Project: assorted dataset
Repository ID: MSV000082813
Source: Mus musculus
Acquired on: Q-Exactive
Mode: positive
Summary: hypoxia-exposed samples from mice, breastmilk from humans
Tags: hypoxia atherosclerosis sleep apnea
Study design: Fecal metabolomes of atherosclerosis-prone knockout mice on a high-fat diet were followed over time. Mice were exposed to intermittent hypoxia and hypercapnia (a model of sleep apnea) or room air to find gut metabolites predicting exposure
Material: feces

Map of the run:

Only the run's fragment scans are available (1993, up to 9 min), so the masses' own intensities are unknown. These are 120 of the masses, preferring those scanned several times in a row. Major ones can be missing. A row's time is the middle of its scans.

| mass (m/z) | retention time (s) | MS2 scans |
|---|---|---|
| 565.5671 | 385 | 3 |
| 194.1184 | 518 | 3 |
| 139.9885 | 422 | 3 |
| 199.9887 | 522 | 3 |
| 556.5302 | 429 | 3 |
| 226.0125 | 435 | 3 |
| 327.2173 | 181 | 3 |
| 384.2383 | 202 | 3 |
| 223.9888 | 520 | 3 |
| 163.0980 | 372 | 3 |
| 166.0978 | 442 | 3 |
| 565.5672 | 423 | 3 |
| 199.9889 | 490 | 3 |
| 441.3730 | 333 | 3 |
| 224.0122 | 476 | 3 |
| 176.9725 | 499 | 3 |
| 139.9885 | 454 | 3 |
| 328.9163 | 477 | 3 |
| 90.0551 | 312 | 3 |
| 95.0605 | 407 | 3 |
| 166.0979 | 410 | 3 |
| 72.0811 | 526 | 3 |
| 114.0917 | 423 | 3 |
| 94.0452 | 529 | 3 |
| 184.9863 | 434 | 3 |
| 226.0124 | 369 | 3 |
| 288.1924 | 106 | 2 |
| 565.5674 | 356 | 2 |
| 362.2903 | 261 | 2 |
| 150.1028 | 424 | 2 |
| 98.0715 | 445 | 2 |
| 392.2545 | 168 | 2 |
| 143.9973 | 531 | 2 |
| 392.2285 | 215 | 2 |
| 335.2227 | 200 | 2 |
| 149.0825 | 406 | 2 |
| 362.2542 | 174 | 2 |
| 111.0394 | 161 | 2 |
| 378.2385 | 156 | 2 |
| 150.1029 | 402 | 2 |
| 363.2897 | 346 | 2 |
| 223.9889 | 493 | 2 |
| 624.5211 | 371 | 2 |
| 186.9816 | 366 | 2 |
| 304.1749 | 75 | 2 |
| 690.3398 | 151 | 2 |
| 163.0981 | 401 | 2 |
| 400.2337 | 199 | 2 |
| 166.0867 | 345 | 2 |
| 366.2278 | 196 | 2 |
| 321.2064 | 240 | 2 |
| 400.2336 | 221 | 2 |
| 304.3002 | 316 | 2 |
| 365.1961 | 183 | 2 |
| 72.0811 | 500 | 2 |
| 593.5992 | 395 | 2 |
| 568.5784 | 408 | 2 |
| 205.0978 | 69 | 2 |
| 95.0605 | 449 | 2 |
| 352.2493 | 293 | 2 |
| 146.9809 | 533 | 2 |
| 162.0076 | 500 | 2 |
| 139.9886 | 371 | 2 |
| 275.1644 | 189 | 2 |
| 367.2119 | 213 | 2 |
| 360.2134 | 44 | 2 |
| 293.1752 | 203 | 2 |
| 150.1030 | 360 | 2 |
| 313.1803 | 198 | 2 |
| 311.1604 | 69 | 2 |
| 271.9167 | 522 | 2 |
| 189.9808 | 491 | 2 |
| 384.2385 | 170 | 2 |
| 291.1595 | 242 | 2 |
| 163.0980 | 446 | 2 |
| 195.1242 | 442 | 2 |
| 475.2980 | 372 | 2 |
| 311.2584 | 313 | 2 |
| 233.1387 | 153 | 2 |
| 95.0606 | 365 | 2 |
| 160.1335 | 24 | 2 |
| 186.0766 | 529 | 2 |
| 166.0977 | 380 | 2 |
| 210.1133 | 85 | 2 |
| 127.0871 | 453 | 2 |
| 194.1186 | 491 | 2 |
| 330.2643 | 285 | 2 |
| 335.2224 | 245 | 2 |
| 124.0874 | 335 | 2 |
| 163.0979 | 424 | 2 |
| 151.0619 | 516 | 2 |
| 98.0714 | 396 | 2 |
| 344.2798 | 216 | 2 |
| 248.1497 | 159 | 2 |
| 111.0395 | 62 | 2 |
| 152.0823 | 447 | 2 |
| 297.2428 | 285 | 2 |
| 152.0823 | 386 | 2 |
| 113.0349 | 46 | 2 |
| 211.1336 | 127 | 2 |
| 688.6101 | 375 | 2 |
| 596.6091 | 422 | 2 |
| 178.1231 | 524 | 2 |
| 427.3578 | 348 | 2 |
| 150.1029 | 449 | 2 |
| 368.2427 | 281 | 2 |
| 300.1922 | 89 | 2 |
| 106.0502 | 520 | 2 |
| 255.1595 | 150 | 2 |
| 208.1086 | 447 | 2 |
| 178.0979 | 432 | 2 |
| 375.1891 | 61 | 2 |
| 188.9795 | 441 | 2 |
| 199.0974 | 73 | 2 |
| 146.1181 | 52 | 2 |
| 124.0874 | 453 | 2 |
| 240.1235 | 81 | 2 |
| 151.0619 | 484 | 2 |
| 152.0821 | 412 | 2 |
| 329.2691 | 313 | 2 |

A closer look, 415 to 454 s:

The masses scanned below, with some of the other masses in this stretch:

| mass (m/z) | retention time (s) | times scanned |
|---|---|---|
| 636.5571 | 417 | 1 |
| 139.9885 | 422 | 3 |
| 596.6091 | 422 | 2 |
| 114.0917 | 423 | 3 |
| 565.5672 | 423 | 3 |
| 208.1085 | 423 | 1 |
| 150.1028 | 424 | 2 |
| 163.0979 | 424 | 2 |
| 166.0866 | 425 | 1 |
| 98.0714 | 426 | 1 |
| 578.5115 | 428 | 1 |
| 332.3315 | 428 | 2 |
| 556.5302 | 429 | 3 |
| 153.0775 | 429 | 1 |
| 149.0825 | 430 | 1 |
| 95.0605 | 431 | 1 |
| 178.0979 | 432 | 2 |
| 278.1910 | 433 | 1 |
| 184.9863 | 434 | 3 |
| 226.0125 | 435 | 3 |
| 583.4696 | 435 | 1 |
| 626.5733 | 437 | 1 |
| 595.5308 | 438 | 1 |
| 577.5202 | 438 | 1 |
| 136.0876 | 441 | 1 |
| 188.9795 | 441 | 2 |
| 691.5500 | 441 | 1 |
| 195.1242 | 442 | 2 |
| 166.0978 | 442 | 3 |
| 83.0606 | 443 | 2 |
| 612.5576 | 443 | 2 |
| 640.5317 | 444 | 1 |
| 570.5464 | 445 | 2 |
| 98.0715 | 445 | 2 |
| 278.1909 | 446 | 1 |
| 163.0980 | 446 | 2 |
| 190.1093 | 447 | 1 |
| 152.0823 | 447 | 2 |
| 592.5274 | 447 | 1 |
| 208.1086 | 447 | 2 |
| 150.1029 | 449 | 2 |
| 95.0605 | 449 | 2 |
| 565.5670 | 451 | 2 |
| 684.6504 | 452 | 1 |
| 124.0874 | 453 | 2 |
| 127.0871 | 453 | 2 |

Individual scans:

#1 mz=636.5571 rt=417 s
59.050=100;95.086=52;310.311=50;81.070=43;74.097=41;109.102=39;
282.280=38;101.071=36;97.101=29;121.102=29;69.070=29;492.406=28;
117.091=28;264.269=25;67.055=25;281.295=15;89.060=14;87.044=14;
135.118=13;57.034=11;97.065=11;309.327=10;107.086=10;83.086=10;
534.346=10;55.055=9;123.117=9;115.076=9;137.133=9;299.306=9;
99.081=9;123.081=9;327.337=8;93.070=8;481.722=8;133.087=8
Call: Tentative composition C39H74NO5+.
Peaks:
55.055: C4H7+
57.034: C3H5O+
59.050: C3H7O+
67.055: C5H7+
69.070: C5H9+
81.070: C6H9+
83.086: C6H11+
87.044: C4H7O2+
93.070: C7H9+
95.086: C7H11+
97.065: C6H9O+
97.101: C7H13+
99.081: C6H11O+
107.086: C8H11+
109.102: C8H13+
115.076: C6H11O2+
117.091: C6H13O2+
123.081: C8H11O+
123.117: C9H15+
135.118: C10H15+
137.133: C10H17+
264.269: C18H34N+
282.280: C18H36NO+
310.311: C20H40NO+
492.406: C30H54NO4+

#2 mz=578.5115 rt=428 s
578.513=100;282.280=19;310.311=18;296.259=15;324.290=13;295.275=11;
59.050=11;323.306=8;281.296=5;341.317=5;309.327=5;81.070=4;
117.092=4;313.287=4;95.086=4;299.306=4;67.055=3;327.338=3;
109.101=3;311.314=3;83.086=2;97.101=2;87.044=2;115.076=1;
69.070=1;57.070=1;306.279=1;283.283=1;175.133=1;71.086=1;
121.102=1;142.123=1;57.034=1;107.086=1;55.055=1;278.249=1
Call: Tentatively the lipid Cer 34:0;O3 (C34H69NO4, [M+Na]+). Another ion of the same compound would help confirm this.
Peaks:
55.055: C4H7+
57.034: C3H5O+
57.070: C4H9+
59.050: C3H7O+
67.055: C5H7+
69.070: C5H9+
71.086: C5H11+
81.070: C6H9+
83.086: C6H11+
87.044: C4H7O2+
95.086: C7H11+
97.101: C7H13+
107.086: C8H11+
109.101: C8H13+
115.076: C6H11O2+
117.092: C6H13O2+
142.123: C8H16NO+
175.133: C9H19O3+
282.280: C18H36NO+
296.259: C18H34NO2+
306.279: C18H37NNaO+
310.311: C20H40NO+
324.290: C20H38NO2+
578.513: C34H69NNaO4+ (precursor)

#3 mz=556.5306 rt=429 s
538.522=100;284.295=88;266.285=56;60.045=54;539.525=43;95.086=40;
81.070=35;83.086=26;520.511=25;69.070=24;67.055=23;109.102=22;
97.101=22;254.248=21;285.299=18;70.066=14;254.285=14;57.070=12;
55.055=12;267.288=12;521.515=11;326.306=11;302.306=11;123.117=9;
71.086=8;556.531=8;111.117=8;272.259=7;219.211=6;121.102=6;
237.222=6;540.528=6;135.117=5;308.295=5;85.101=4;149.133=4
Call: Comes out with scan 2, and the two masses fit one molecule, C34H69NO4, as [M+Na]+ there and [M+H]+ here. The ion is then C34H70NO4+.
Peaks:
55.055: C4H7+
57.070: C4H9+
60.045: C2H6NO+
67.055: C5H7+
69.070: C5H9+
70.066: C4H8N+
71.086: C5H11+
81.070: C6H9+
83.086: C6H11+
95.086: C7H11+
97.101: C7H13+
109.102: C8H13+
111.117: C8H15+
123.117: C9H15+
135.117: C10H15+
219.211: C16H27+
237.222: C16H29O+
254.248: C16H32NO+
254.285: C17H36N+
266.285: C18H36N+
272.259: C16H34NO2+
284.295: C18H38NO+
302.306: C18H40NO2+
326.306: C20H40NO2+
520.511: C34H66NO2+ (2 H2O lost)
538.522: C34H68NO3+ (H2O lost)
556.531: C34H70NO4+ (precursor)

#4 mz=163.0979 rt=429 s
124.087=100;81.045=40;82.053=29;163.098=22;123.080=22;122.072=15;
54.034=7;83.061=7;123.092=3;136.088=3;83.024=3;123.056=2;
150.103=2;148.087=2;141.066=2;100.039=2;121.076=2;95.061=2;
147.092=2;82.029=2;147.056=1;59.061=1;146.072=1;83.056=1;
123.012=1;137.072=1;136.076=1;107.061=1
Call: Ion formula C8H11N4+; adduct and structure open.
Peaks:
54.034: C3H4N+
81.045: C4H5N2+ (C4H6N2 lost)
83.061: C4H7N2+ (C4H4N2 lost)
122.072: C6H8N3+ (C2H3N lost)
123.080: C6H9N3+•
124.087: C6H10N3+ (C2HN lost)
163.098: C8H11N4+ (precursor)

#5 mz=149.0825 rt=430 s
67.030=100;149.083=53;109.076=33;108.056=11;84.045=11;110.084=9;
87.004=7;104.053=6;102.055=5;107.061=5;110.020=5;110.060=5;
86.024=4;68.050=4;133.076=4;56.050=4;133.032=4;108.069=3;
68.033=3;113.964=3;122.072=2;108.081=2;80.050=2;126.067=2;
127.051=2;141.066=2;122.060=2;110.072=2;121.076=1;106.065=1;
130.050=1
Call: Ion formula C7H9N4+; adduct and structure open.
Peaks:
67.030: C3H3N2+ (C4H6N2 lost)
107.061: C6H7N2+ (CH2N2 lost)
108.056: C5H6N3+ (C2H3N lost)
109.076: C6H9N2+ (CN2 lost)
149.083: C7H9N4+ (precursor)
Candidates for C7H8N4 [M+H]+, with the chance of each:
(2,6-dimethylpyrimidin-4-yl)cyanamide, Cc1cc(NC#N)nc(C)n1, p=0.08
Cc1nc(C)nc(CC#N)n1 (in silico), p=0.03
something else, p=0.89

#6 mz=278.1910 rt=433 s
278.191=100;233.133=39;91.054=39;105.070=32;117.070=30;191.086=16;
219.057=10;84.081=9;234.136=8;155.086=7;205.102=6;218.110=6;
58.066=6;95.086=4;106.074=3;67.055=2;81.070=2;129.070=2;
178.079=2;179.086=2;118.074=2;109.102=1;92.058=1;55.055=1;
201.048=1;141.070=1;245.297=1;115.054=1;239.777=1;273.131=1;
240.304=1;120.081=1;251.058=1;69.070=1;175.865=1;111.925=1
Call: Amitriptyline, C20H23N, [M+H]+, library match (level 2). SMILES CN(C)CCC=C1c2ccccc2CCc2ccccc21. Class: Dibenzocycloheptenes.
Peaks:
58.066: C3H8N+ dimethyliminium
84.081: C5H10N+
91.054: C7H7+ benzyl/tropylium
105.070: C8H9+
117.070: C9H9+
129.070: C10H9+
155.086: C12H11+
179.086: C14H11+ (C6H13N lost)
191.086: C15H11+ (C5H13N lost)
205.102: C16H13+ from *C=C1c2ccccc2CCc2ccccc21
218.110: C17H14+•
233.133: C18H17+ (C2H7N lost)
278.191: C20H24N+ (precursor)

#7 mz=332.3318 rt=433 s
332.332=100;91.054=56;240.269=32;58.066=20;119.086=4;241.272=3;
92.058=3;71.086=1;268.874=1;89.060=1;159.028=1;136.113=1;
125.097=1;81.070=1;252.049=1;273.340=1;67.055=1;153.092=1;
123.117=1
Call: Ion formula C23H42N+; adduct and structure open. Likely class: Benzene and substituted derivatives.
Peaks:
58.066: C3H8N+
91.054: C7H7+
119.086: C9H11+
240.269: C16H34N+ (C7H8 lost)
332.332: C23H42N+ (precursor)

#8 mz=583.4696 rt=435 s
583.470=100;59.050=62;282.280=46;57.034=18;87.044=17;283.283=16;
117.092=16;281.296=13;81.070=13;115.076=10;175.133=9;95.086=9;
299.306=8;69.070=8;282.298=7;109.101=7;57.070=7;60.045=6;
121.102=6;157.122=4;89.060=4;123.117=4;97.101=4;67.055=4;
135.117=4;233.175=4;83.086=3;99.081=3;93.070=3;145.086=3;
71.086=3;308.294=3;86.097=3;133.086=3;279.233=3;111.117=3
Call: Tentative composition C36H64NaO4+. Another ion of the same compound would help confirm this.
Peaks:
57.034: C3H5O+
57.070: C4H9+
59.050: C3H7O+
67.055: C5H7+
69.070: C5H9+
71.086: C5H11+
81.070: C6H9+
83.086: C6H11+
87.044: C4H7O2+
93.070: C7H9+
95.086: C7H11+
97.101: C7H13+
99.081: C6H11O+
109.101: C8H13+
111.117: C8H15+
115.076: C6H11O2+
117.092: C6H13O2+
123.117: C9H15+
135.117: C10H15+
145.086: C7H13O3+
157.122: C9H17O2+
175.133: C9H19O3+
233.175: C12H25O4+
279.233: C18H31O2+
583.470: C36H64NaO4+ (precursor)

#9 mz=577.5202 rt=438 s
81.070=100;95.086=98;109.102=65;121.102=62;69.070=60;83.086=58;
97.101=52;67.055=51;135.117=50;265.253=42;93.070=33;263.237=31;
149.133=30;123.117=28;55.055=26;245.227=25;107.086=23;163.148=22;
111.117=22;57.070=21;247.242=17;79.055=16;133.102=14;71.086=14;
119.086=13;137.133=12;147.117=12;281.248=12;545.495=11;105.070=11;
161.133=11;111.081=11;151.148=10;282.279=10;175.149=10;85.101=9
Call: Ion formula C37H69O4+; adduct and structure open. Likely class: Fatty Acyls. A better scan would help confirm this.
Peaks:
55.055: C4H7+
57.070: C4H9+
67.055: C5H7+
69.070: C5H9+
71.086: C5H11+
79.055: C6H7+
81.070: C6H9+
83.086: C6H11+
85.101: C6H13+
93.070: C7H9+
95.086: C7H11+
97.101: C7H13+
105.070: C8H9+
107.086: C8H11+
109.102: C8H13+
111.081: C7H11O+
111.117: C8H15+
119.086: C9H11+
123.117: C9H15+
135.117: C10H15+
137.133: C10H17+
147.117: C11H15+
149.133: C11H17+
151.148: C11H19+
161.133: C12H17+
163.148: C12H19+
175.149: C13H19+
245.227: C18H29+
247.242: C18H31+
263.237: C18H31O+
265.253: C18H33O+
281.248: C18H33O2+
545.495: C36H65O3+ (CH4O lost)

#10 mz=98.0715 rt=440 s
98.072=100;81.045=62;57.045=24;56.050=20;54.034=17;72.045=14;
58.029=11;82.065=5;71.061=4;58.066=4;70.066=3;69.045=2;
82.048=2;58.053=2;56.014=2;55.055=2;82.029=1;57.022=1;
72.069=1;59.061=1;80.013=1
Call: Ion formula C4H8N3+; adduct and structure open.
Peaks:
54.034: C3H4N+ (CH4N2 lost)
56.050: C3H6N+ (CH2N2 lost)
57.045: C2H5N2+ (C2H3N lost)
58.066: C3H8N+ (CN2 lost)
71.061: C3H7N2+ (HCN lost)
81.045: C4H5N2+ (NH3 lost)
98.072: C4H8N3+ (precursor)

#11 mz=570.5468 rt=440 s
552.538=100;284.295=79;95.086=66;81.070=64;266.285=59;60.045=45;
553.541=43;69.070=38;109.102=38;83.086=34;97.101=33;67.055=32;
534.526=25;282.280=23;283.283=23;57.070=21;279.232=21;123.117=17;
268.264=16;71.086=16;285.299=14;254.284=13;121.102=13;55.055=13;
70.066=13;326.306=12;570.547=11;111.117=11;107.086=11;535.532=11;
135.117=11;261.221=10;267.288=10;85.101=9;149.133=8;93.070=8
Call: Likely formula C35H71NO4 ([M+H]+, ion C35H72NO4+). Likely class: Sphingolipids.
Peaks:
55.055: C4H7+
57.070: C4H9+
60.045: C2H6NO+
67.055: C5H7+
69.070: C5H9+
70.066: C4H8N+
71.086: C5H11+
81.070: C6H9+
83.086: C6H11+
85.101: C6H13+
93.070: C7H9+
95.086: C7H11+
97.101: C7H13+
107.086: C8H11+
109.102: C8H13+
111.117: C8H15+
123.117: C9H15+
135.117: C10H15+
149.133: C11H17+
254.284: C17H36N+
261.221: C18H29O+
266.285: C18H36N+
268.264: C17H34NO+
279.232: C18H31O2+
282.280: C18H36NO+
284.295: C18H38NO+
326.306: C20H40NO2+
534.526: C35H68NO2+ (2 H2O lost)
552.538: C35H70NO3+ (H2O lost)
570.547: C35H72NO4+ (precursor)

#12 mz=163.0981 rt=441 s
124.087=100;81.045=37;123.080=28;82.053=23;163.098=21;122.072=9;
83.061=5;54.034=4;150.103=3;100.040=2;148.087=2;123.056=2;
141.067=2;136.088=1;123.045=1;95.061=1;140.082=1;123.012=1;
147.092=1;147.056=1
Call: Ion formula C8H11N4+; adduct and structure open.
Peaks:
54.034: C3H4N+
81.045: C4H5N2+ (C4H6N2 lost)
83.061: C4H7N2+ (C4H4N2 lost)
122.072: C6H8N3+ (C2H3N lost)
123.080: C6H9N3+•
124.087: C6H10N3+ (C2HN lost)
163.098: C8H11N4+ (precursor)

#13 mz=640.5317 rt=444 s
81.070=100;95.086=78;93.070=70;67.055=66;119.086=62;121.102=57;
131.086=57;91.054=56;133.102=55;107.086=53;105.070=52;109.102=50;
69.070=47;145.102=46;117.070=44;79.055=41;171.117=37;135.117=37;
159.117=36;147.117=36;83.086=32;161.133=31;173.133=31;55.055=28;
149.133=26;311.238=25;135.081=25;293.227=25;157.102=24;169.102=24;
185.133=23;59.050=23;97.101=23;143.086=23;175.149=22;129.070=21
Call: Tentative composition C41H70NO4+.
Peaks:
55.055: C4H7+
59.050: C3H7O+
67.055: C5H7+
69.070: C5H9+
79.055: C6H7+
81.070: C6H9+
83.086: C6H11+
91.054: C7H7+
93.070: C7H9+
95.086: C7H11+
97.101: C7H13+
105.070: C8H9+
107.086: C8H11+
109.102: C8H13+
117.070: C9H9+
119.086: C9H11+
129.070: C10H9+
131.086: C10H11+
135.081: C9H11O+
135.117: C10H15+
143.086: C11H11+
145.102: C11H13+
147.117: C11H15+
149.133: C11H17+
157.102: C12H13+
159.117: C12H15+
161.133: C12H17+
169.102: C13H13+
171.117: C13H15+
173.133: C13H17+
175.149: C13H19+
185.133: C14H17+
293.227: C22H29+
311.238: C22H31O+

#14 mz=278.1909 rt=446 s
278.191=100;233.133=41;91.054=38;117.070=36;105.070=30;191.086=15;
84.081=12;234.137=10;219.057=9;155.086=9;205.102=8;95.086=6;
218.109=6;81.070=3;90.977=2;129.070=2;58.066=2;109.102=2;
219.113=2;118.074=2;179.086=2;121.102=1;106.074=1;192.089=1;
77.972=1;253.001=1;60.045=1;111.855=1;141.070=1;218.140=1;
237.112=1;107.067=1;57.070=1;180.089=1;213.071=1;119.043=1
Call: Putatively Amitriptyline (C20H23N, [M+H]+): CN(C)CCC=C1c2ccccc2CCc2ccccc21 Regioisomers cannot be ruled out by MS2. Belongs to Dibenzocycloheptenes.
Peaks:
58.066: C3H8N+ dimethyliminium
84.081: C5H10N+
91.054: C7H7+ benzyl/tropylium
105.070: C8H9+
117.070: C9H9+
129.070: C10H9+
155.086: C12H11+
179.086: C14H11+ (C6H13N lost)
191.086: C15H11+ (C5H13N lost)
205.102: C16H13+ from *C=C1c2ccccc2CCc2ccccc21
218.109: C17H14+•
233.133: C18H17+ (C2H7N lost)
278.191: C20H24N+ (precursor)

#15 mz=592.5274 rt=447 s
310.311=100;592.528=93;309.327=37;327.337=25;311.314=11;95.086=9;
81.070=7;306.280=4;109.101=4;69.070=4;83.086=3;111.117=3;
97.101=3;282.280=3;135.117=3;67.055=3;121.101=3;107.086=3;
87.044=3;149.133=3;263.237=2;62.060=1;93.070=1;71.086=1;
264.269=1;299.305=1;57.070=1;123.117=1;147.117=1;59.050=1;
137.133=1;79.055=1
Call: Appears at about the same time as scan 11, and together they fit one molecule, C35H71NO4, as [M+H]+ there and [M+Na]+ here. Likely the lipid Cer 35:0;O3 (C35H71NO4, [M+Na]+). Another ion of the same compound would help confirm this.
Peaks:
69.070: C5H9+
81.070: C6H9+
95.086: C7H11+
109.101: C8H13+
306.280: C20H36NO+
310.311: C20H40NO+
592.528: C35H71NNaO4+ (precursor)

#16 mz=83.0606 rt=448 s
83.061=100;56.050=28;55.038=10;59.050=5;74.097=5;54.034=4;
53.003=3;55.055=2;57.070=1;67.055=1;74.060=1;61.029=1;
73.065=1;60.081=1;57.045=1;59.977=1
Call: Likely formula C4H6N2 ([M+H]+, ion C4H7N2+).
Peaks:
54.034: C3H4N+ (CH3N lost)
56.050: C3H6N+ (HCN lost)
83.061: C4H7N2+ (precursor)
Candidates for C4H6N2 [M+H]+, with the chance of each:
1-Methylimidazole, Cn1ccnc1, p=0.36
4-methylimidazole, Cc1cnc[nH]1, p=0.07
something else, p=0.57

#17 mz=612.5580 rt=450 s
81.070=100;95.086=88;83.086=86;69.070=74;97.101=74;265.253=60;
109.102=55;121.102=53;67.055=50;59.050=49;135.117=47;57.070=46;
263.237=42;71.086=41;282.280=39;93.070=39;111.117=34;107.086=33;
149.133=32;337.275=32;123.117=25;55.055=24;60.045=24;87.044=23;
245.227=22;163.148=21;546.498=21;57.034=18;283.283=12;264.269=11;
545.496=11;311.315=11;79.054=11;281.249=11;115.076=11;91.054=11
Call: Precursor ion composition C37H74NO5+; no structure assigned.
Peaks:
55.055: C4H7+
57.034: C3H5O+
57.070: C4H9+
59.050: C3H7O+
67.055: C5H7+
69.070: C5H9+
71.086: C5H11+
79.054: C6H7+
81.070: C6H9+
83.086: C6H11+
87.044: C4H7O2+
91.054: C7H7+
93.070: C7H9+
95.086: C7H11+
97.101: C7H13+
107.086: C8H11+
109.102: C8H13+
111.117: C8H15+
115.076: C6H11O2+
123.117: C9H15+
135.117: C10H15+
149.133: C11H17+
163.148: C12H19+
245.227: C18H29+
263.237: C18H31O+
264.269: C18H34N+
265.253: C18H33O+
281.249: C18H33O2+
282.280: C18H36NO+
545.496: C36H65O3+

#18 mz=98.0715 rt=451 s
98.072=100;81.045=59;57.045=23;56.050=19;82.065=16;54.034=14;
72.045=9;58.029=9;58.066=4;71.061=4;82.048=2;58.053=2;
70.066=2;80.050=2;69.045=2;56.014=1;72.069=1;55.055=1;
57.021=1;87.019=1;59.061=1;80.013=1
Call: Ion formula C4H8N3+; adduct and structure open.
Peaks:
54.034: C3H4N+ (CH4N2 lost)
56.050: C3H6N+ (CH2N2 lost)
57.045: C2H5N2+ (C2H3N lost)
58.066: C3H8N+ (CN2 lost)
71.061: C3H7N2+ (HCN lost)
81.045: C4H5N2+ (NH3 lost)
98.072: C4H8N3+ (precursor)

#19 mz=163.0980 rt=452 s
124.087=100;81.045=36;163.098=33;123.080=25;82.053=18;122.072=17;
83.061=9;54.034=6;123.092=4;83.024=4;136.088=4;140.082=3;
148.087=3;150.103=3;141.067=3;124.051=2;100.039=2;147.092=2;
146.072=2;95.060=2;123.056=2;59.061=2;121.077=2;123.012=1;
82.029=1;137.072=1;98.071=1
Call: Ion formula C8H11N4+; adduct and structure open.
Peaks:
54.034: C3H4N+
81.045: C4H5N2+ (C4H6N2 lost)
83.061: C4H7N2+ (C4H4N2 lost)
122.072: C6H8N3+ (C2H3N lost)
123.080: C6H9N3+•
123.092: C7H11N2+ (CN2 lost)
124.087: C6H10N3+ (C2HN lost)
163.098: C8H11N4+ (precursor)

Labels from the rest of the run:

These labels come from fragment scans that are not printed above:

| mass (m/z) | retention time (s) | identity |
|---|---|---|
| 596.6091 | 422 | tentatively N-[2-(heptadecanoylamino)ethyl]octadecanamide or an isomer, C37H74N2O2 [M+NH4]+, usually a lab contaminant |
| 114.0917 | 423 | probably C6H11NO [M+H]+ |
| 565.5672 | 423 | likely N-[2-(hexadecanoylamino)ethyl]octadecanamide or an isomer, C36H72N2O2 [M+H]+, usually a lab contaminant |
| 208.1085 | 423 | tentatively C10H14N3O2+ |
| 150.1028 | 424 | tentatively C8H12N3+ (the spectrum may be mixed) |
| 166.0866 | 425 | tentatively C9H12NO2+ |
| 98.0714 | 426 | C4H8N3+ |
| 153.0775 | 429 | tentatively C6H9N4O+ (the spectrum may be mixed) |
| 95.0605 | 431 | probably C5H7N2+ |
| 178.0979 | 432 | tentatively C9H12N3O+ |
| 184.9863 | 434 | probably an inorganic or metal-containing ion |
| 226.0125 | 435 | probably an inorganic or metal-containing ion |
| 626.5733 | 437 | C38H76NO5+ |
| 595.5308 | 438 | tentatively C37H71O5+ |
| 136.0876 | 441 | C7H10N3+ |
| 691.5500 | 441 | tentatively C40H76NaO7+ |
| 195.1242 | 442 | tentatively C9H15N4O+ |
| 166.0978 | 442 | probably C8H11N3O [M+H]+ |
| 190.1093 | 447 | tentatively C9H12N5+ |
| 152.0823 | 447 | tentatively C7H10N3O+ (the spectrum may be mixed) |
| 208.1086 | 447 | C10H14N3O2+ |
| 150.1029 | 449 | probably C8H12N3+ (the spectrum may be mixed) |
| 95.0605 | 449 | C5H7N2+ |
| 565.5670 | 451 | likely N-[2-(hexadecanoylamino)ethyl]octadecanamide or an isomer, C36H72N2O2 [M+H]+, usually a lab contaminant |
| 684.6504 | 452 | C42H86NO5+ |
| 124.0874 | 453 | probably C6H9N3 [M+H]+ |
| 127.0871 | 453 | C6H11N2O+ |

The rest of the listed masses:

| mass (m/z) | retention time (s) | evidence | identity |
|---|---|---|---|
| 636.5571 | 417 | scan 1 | tentatively C39H74NO5+ |
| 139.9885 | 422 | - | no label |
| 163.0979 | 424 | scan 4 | C8H11N4+ |
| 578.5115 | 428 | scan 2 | tentatively Cer 34:0;O3, C34H69NO4 [M+Na]+ |
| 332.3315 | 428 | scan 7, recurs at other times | C23H42N+ (perhaps background, or a peak's tail) |
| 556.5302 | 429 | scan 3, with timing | probably [M+H]+ of the molecule that gives 578.5115 (tentatively Cer 34:0;O3) |
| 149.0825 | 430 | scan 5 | C7H9N4+ |
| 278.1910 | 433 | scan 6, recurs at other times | putatively Amitriptyline, C20H23N [M+H]+ (perhaps background, or a peak's tail) |
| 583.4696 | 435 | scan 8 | tentatively C36H64NaO4+ |
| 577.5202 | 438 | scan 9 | probably C37H69O4+ |
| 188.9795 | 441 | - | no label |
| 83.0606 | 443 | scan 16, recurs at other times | probably C4H6N2 [M+H]+ (perhaps background, or a peak's tail) |
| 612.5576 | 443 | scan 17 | C37H74NO5+ |
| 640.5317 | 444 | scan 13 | tentatively C41H70NO4+ |
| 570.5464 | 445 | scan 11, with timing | probably [M+H]+ of the molecule that gives 592.5274 (likely Cer 35:0;O3) |
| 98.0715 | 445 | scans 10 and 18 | C4H8N3+ |
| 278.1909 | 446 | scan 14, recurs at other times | putatively Amitriptyline, C20H23N [M+H]+ (perhaps background, or a peak's tail) |
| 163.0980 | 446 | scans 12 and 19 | C8H11N4+ |
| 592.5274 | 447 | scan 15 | likely Cer 35:0;O3, C35H71NO4 [M+Na]+ |

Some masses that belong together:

- At 428 s, 2 masses probably come from one molecule, tentatively Cer 34:0;O3 (C34H69NO4): 578.5115 [M+Na]+ and 556.5302 [M+H]+.
- At 447 s, 2 masses probably come from one molecule, likely Cer 35:0;O3 (C35H71NO4): 592.5274 [M+Na]+ and 570.5464 [M+H]+.